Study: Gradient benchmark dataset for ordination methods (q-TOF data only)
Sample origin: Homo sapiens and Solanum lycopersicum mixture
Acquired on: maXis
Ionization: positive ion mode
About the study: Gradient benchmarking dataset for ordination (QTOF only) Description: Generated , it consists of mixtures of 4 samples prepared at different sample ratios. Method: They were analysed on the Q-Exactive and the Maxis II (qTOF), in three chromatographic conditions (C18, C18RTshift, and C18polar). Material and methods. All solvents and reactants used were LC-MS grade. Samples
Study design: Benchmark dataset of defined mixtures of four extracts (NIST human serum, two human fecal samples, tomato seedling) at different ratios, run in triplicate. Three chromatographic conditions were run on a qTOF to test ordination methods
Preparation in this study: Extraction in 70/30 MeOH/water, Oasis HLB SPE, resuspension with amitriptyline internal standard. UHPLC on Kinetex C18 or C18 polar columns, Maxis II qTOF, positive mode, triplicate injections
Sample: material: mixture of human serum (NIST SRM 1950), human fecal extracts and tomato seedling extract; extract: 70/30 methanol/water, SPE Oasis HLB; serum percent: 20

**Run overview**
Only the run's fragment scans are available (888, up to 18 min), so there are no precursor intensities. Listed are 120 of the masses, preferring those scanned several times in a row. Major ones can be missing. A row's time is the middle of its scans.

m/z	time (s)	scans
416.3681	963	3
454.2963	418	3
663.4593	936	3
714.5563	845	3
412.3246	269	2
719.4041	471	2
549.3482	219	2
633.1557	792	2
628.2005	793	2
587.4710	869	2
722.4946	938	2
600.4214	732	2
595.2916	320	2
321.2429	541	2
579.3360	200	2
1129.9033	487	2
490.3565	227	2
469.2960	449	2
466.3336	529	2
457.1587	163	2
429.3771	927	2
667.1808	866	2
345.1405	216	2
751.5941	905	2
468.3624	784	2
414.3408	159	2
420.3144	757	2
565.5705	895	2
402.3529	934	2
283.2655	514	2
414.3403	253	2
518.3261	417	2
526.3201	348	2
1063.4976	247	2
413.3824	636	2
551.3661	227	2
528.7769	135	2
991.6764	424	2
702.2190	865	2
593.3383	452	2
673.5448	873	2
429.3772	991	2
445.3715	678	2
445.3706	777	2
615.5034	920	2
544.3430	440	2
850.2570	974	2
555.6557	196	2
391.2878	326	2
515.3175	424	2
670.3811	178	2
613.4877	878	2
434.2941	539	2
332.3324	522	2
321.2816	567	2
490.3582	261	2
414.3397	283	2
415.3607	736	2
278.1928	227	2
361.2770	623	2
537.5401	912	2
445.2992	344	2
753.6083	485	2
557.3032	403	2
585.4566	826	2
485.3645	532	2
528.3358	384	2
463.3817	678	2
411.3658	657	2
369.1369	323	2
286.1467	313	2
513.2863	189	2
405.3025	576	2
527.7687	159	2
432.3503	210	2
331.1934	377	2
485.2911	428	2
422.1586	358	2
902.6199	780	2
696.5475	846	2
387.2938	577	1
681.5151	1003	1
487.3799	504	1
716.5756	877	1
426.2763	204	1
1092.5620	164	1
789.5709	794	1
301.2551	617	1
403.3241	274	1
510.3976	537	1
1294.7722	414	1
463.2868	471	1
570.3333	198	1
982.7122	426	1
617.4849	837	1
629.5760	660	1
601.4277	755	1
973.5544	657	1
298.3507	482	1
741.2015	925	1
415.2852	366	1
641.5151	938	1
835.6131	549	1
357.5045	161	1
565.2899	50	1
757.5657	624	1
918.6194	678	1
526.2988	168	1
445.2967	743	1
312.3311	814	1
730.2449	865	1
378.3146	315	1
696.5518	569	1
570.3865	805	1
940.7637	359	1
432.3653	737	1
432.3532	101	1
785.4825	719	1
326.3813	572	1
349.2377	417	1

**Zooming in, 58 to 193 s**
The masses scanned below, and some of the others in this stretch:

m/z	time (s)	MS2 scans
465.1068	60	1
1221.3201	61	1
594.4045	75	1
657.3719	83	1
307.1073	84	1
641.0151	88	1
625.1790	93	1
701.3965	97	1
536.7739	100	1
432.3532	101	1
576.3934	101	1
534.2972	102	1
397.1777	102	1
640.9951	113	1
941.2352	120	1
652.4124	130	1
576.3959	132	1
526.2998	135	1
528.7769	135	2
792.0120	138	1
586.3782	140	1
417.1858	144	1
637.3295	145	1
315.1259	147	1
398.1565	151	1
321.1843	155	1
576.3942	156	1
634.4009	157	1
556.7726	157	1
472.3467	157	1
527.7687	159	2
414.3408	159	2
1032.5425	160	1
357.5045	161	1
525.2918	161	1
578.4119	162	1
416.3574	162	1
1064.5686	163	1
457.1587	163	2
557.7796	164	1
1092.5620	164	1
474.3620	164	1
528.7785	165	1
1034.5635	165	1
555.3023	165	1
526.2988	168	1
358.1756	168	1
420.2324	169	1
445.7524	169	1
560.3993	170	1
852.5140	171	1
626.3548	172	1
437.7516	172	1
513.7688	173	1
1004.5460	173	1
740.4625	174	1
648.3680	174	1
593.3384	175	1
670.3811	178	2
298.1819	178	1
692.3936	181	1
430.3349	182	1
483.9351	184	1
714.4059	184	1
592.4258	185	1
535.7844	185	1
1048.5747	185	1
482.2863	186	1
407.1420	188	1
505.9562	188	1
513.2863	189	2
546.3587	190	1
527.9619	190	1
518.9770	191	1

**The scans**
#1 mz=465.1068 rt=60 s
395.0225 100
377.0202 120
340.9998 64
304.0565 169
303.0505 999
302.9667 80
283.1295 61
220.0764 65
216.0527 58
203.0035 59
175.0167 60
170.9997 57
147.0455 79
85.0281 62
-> The ion is C21H21O12+.
Peak formulas, by exact mass: 85.0281 C4H5O2+; 303.0505 C15H11O7+

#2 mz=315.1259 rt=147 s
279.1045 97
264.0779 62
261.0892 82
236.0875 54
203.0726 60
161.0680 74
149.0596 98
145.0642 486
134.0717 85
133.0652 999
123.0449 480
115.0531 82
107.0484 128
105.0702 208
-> C18H19O5+; most likely C18H18O5 as [M+H]+. No structure assigned.
Peak formulas, by exact mass: 105.0702 C8H9+; 107.0484 C7H7O+; 123.0449 C7H7O2+; 133.0652 C9H9O+; 145.0642 C10H9O+; 149.0596 C9H9O2+
Ranked candidates for C18H18O5 [M+H]+: 5-Hydroxyenterolactone, O=C1OCC(Cc2cccc(O)c2)C1Cc1cc(O)cc(O)c1 21%; 4'-Hydroxyenterolactone, O=C1OCC(Cc2ccc(O)c(O)c2)C1Cc1cccc(O)c1 10%; 4-Hydroxyenterolactone, O=C1OCC(Cc2cccc(O)c2)C1Cc1ccc(O)c(O)c1 8%; 2-Hydroxyenterolactone, O=C1OCC(Cc2cccc(O)c2)C1Cc1cccc(O)c1O 4%; 6-Hydroxyenterolactone, O=C1OCC(Cc2cccc(O)c2)C1Cc1cc(O)ccc1O 4%; not listed 53%

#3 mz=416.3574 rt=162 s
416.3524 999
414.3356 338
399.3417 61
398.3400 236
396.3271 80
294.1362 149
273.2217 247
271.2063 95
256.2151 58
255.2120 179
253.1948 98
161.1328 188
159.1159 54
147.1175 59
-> The ion is C27H46NO2+.

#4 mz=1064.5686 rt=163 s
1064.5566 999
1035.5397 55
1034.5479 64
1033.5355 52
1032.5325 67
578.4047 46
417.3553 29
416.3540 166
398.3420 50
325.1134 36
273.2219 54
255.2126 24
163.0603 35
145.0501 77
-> Ion formula probably C51H84NO22+. The selected precursor is its M+2 isotope peak.

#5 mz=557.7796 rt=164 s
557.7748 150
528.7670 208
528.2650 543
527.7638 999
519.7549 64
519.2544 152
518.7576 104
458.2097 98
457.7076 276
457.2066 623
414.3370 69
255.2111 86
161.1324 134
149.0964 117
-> Losses from the precursor: CH2O to 527.7638. Fragments with one fitting formula: 161.1324 C12H17+, 149.0964 C10H13O+. No confident formula. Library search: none.

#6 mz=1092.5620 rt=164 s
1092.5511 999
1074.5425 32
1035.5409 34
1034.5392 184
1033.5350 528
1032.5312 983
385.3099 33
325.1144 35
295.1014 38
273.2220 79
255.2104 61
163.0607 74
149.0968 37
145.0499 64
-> Ion formula probably C52H86NO23+.

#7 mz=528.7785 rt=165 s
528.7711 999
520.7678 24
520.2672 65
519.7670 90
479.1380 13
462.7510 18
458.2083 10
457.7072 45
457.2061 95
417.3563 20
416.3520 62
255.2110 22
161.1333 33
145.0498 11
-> Fragments with one fitting formula: 145.0498 C6H9O4+. No confident formula. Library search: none.

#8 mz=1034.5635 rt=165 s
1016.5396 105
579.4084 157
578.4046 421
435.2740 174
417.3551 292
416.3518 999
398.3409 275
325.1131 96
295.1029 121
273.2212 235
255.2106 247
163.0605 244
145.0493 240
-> [M+H]+ of C50H83NO21; probably Tomatine, CC1CCC2(NC1)OC1CC3C4CCC5CC(OC6OC(CO)C(OC7OC(CO)C(O)C(OC8OCC(O)C(O)C8O)C7OC7OC(CO)C(O)C(O)C7O)C(O)C6O)CCC5(C)C4CCC3(C)C1C2C or a near isomer.
Peak formulas, by exact mass: 145.0493 C6H9O4+; 163.0605 C6H11O5+; 255.2106 C19H27+; 273.2212 C19H29O+; 295.1029 C11H19O9+; 325.1131 C12H21O10+; 398.3409 C27H44NO+; 416.3518 C27H46NO2+; 435.2740 C25H39O6+; 578.4046 C33H56NO7+; 1016.5396 C50H82NO20+ (H2O lost)

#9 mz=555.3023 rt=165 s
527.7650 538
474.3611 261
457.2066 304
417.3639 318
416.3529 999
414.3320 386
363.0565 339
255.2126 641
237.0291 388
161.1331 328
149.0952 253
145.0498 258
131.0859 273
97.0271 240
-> Fragments with one fitting formula: 161.1331 C12H17+, 145.0498 C6H9O4+, 131.0859 C10H11+. No confident formula. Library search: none.

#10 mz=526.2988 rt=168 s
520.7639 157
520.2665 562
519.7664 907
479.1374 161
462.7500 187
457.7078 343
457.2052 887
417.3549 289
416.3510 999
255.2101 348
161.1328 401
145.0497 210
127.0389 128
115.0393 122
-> Fragments with one fitting formula: 161.1328 C12H17+, 145.0497 C6H9O4+, 127.0389 C6H7O3+, 115.0393 C5H7O3+. No confident formula. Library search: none.

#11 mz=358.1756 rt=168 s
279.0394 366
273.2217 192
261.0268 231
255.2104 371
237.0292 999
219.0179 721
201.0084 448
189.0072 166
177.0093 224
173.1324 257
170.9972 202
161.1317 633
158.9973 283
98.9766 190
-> Reads as calcium adduct ion (CaC10H30N4O7+).

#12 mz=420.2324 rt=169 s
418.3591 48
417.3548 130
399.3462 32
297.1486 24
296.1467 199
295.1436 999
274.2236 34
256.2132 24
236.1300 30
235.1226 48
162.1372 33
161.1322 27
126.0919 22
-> Tentative formulas, best first: C25H30N3O3+, score 0.24. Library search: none.

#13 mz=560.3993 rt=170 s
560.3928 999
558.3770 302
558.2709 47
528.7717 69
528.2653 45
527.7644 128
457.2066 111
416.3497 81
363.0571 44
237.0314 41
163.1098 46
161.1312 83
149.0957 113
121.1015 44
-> Ion formula probably C33H54NO6+. This ion alone may not settle the call.

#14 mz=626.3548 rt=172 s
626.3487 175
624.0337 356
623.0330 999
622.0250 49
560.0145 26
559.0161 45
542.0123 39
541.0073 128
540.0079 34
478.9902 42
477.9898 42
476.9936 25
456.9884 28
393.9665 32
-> Ion formula probably C30H53NNaO11+. This ion alone may not settle the call. Some main peaks are unassigned, so the spectrum may be mixed.

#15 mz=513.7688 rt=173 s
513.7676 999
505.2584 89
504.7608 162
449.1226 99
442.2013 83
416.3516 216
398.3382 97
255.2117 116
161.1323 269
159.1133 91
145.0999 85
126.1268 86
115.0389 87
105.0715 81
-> Fragments with one fitting formula: 161.1323 C12H17+, 159.1133 C7H15N2O2+, 115.0389 C5H7O3+. No confident formula. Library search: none.

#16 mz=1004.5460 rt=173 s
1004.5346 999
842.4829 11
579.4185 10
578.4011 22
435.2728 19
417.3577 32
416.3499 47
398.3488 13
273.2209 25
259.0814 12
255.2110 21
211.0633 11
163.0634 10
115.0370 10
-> Losses from the precursor: C6H10O5 to 842.4829. No confident formula. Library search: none.

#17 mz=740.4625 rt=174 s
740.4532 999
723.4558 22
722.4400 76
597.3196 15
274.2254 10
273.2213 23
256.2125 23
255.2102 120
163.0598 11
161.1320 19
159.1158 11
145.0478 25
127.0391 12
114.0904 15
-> Fragments with one fitting formula: 161.1320 C12H17+, 127.0391 C6H7O3+. No confident formula. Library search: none.

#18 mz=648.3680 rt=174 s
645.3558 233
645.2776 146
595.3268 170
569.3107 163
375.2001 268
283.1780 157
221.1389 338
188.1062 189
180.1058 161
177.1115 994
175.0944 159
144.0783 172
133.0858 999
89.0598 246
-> Fragments with one fitting formula: 133.0858 C6H13O3+, 89.0598 C4H9O2+. No confident formula. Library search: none.

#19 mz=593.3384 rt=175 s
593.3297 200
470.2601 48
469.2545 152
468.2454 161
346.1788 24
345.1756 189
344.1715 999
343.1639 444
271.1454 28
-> C33H45N4O6+; most likely C33H44N4O6 as [M+H]+. No structure assigned.

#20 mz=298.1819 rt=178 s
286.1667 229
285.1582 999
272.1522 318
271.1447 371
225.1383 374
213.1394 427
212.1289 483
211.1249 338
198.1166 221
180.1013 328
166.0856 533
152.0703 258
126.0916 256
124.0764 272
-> Fragments with one fitting formula: 152.0703 C8H10NO2+, 126.0916 C7H12NO+. No confident formula. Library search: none.

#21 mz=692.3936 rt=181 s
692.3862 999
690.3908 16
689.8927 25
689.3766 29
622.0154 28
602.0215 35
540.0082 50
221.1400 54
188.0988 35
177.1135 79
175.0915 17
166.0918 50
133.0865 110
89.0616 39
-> Fragments with one fitting formula: 133.0865 C6H13O3+. No confident formula. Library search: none.

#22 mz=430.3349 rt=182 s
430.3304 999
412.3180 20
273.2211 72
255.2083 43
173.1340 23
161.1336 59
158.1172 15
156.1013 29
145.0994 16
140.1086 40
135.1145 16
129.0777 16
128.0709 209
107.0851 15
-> C27H44NO3+; most likely C27H43NO3 as [M+H]+. No structure assigned. This scan alone may not settle the call.
Peak formulas, by exact mass: 107.0851 C8H11+; 128.0709 C6H10NO2+; 156.1013 C8H14NO2+; 158.1172 C8H16NO2+; 273.2211 C19H29O+; 430.3304 C27H44NO3+ precursor

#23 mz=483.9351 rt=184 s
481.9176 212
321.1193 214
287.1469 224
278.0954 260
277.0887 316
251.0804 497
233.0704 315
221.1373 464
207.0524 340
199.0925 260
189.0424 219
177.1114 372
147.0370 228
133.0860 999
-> Fragments with one fitting formula: 133.0860 C6H13O3+. No confident formula. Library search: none.

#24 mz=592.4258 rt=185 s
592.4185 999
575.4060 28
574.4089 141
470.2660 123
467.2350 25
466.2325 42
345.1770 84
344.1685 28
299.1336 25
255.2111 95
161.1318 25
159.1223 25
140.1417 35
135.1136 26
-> Ion formula probably C34H58NO7+.

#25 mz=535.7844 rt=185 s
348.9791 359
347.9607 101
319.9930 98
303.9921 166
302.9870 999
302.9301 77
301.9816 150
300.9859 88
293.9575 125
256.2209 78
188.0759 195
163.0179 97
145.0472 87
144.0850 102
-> No confident formula. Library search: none.

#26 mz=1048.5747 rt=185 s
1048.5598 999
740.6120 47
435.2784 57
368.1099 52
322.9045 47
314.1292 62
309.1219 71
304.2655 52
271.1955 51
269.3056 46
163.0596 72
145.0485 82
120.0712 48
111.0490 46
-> Ion formula probably C51H86NO21+. This scan alone may not settle the call.

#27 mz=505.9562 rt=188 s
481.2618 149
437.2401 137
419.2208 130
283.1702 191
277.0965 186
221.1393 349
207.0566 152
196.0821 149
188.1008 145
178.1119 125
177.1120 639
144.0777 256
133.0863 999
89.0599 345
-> Fragments with one fitting formula: 133.0863 C6H13O3+, 89.0599 C4H9O2+. No confident formula. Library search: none.

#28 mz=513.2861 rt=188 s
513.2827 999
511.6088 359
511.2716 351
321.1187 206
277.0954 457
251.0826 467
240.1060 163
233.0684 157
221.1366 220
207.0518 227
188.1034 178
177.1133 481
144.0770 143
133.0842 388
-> Fragments with one fitting formula: 144.0770 C5H10N3O2+. No confident formula. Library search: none.

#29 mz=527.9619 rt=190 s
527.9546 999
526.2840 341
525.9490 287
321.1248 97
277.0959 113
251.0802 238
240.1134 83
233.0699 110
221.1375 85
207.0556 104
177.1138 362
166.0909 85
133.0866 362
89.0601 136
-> Fragments with one fitting formula: 133.0866 C6H13O3+, 89.0601 C4H9O2+. No confident formula. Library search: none.

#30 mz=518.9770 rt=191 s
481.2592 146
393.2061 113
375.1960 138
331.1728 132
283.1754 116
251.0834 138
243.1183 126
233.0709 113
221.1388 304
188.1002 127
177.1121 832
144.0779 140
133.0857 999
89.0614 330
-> Fragments with one fitting formula: 133.0857 C6H13O3+. No confident formula. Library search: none.

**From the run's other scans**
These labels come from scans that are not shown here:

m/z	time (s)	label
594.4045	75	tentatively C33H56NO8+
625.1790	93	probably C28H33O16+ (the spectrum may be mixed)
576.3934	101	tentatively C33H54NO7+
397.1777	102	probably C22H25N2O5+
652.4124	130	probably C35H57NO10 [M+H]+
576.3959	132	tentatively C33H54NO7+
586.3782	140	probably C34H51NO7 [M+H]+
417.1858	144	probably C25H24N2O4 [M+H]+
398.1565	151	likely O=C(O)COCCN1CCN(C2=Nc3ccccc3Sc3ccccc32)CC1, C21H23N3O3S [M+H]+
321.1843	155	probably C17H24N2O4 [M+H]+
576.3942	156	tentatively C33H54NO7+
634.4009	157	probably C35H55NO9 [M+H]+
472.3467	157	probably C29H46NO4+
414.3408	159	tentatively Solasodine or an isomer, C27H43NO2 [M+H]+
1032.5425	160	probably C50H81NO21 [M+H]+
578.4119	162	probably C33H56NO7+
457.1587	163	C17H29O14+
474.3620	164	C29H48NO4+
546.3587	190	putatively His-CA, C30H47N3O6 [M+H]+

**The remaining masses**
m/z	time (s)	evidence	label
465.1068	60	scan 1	C21H21O12+
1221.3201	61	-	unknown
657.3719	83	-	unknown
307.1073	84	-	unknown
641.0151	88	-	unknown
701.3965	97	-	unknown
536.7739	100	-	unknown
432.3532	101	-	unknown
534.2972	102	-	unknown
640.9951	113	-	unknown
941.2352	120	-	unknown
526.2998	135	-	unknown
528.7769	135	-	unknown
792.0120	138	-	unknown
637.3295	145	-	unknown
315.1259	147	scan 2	probably C18H18O5 [M+H]+
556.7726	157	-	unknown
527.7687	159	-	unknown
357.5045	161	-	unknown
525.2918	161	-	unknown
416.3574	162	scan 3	probably C27H46NO2+
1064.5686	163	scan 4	perhaps an isotope peak of C51H84NO22+
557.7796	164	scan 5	unknown
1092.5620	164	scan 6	tentatively C52H86NO23+
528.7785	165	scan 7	unknown
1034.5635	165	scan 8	likely Tomatine or an isomer, C50H83NO21 [M+H]+
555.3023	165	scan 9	unknown
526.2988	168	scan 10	unknown
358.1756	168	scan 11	probably a calcium adduct ion
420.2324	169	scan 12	unknown
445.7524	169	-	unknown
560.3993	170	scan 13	tentatively C33H54NO6+
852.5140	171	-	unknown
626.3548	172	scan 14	tentatively C30H53NNaO11+ (the spectrum may be mixed), in a PEG-type series, so probably a contaminant
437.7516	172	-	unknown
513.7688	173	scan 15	unknown
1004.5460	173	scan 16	unknown
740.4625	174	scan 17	unknown
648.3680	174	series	likely an ethoxylated polymer, in a series 44.026 Da apart in neutral mass
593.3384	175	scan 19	probably C33H44N4O6 [M+H]+
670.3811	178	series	likely an ethoxylated polymer, in a series 44.026 Da apart in neutral mass
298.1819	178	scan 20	unknown
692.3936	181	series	likely an ethoxylated polymer, in a series 44.026 Da apart in neutral mass
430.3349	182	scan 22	probably C27H43NO3 [M+H]+
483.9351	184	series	likely an ethoxylated polymer, in a series 44.026 Da apart in neutral mass
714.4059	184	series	likely an ethoxylated polymer, in a series 44.026 Da apart in neutral mass
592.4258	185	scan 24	tentatively C34H58NO7+
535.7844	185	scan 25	unknown
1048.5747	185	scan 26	tentatively C51H86NO21+
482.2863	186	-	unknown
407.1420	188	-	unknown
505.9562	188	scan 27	unknown
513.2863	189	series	likely an ethoxylated polymer, in a series 44.026 Da apart in neutral mass
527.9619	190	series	likely an ethoxylated polymer, in a series 44.026 Da apart in neutral mass
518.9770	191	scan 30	unknown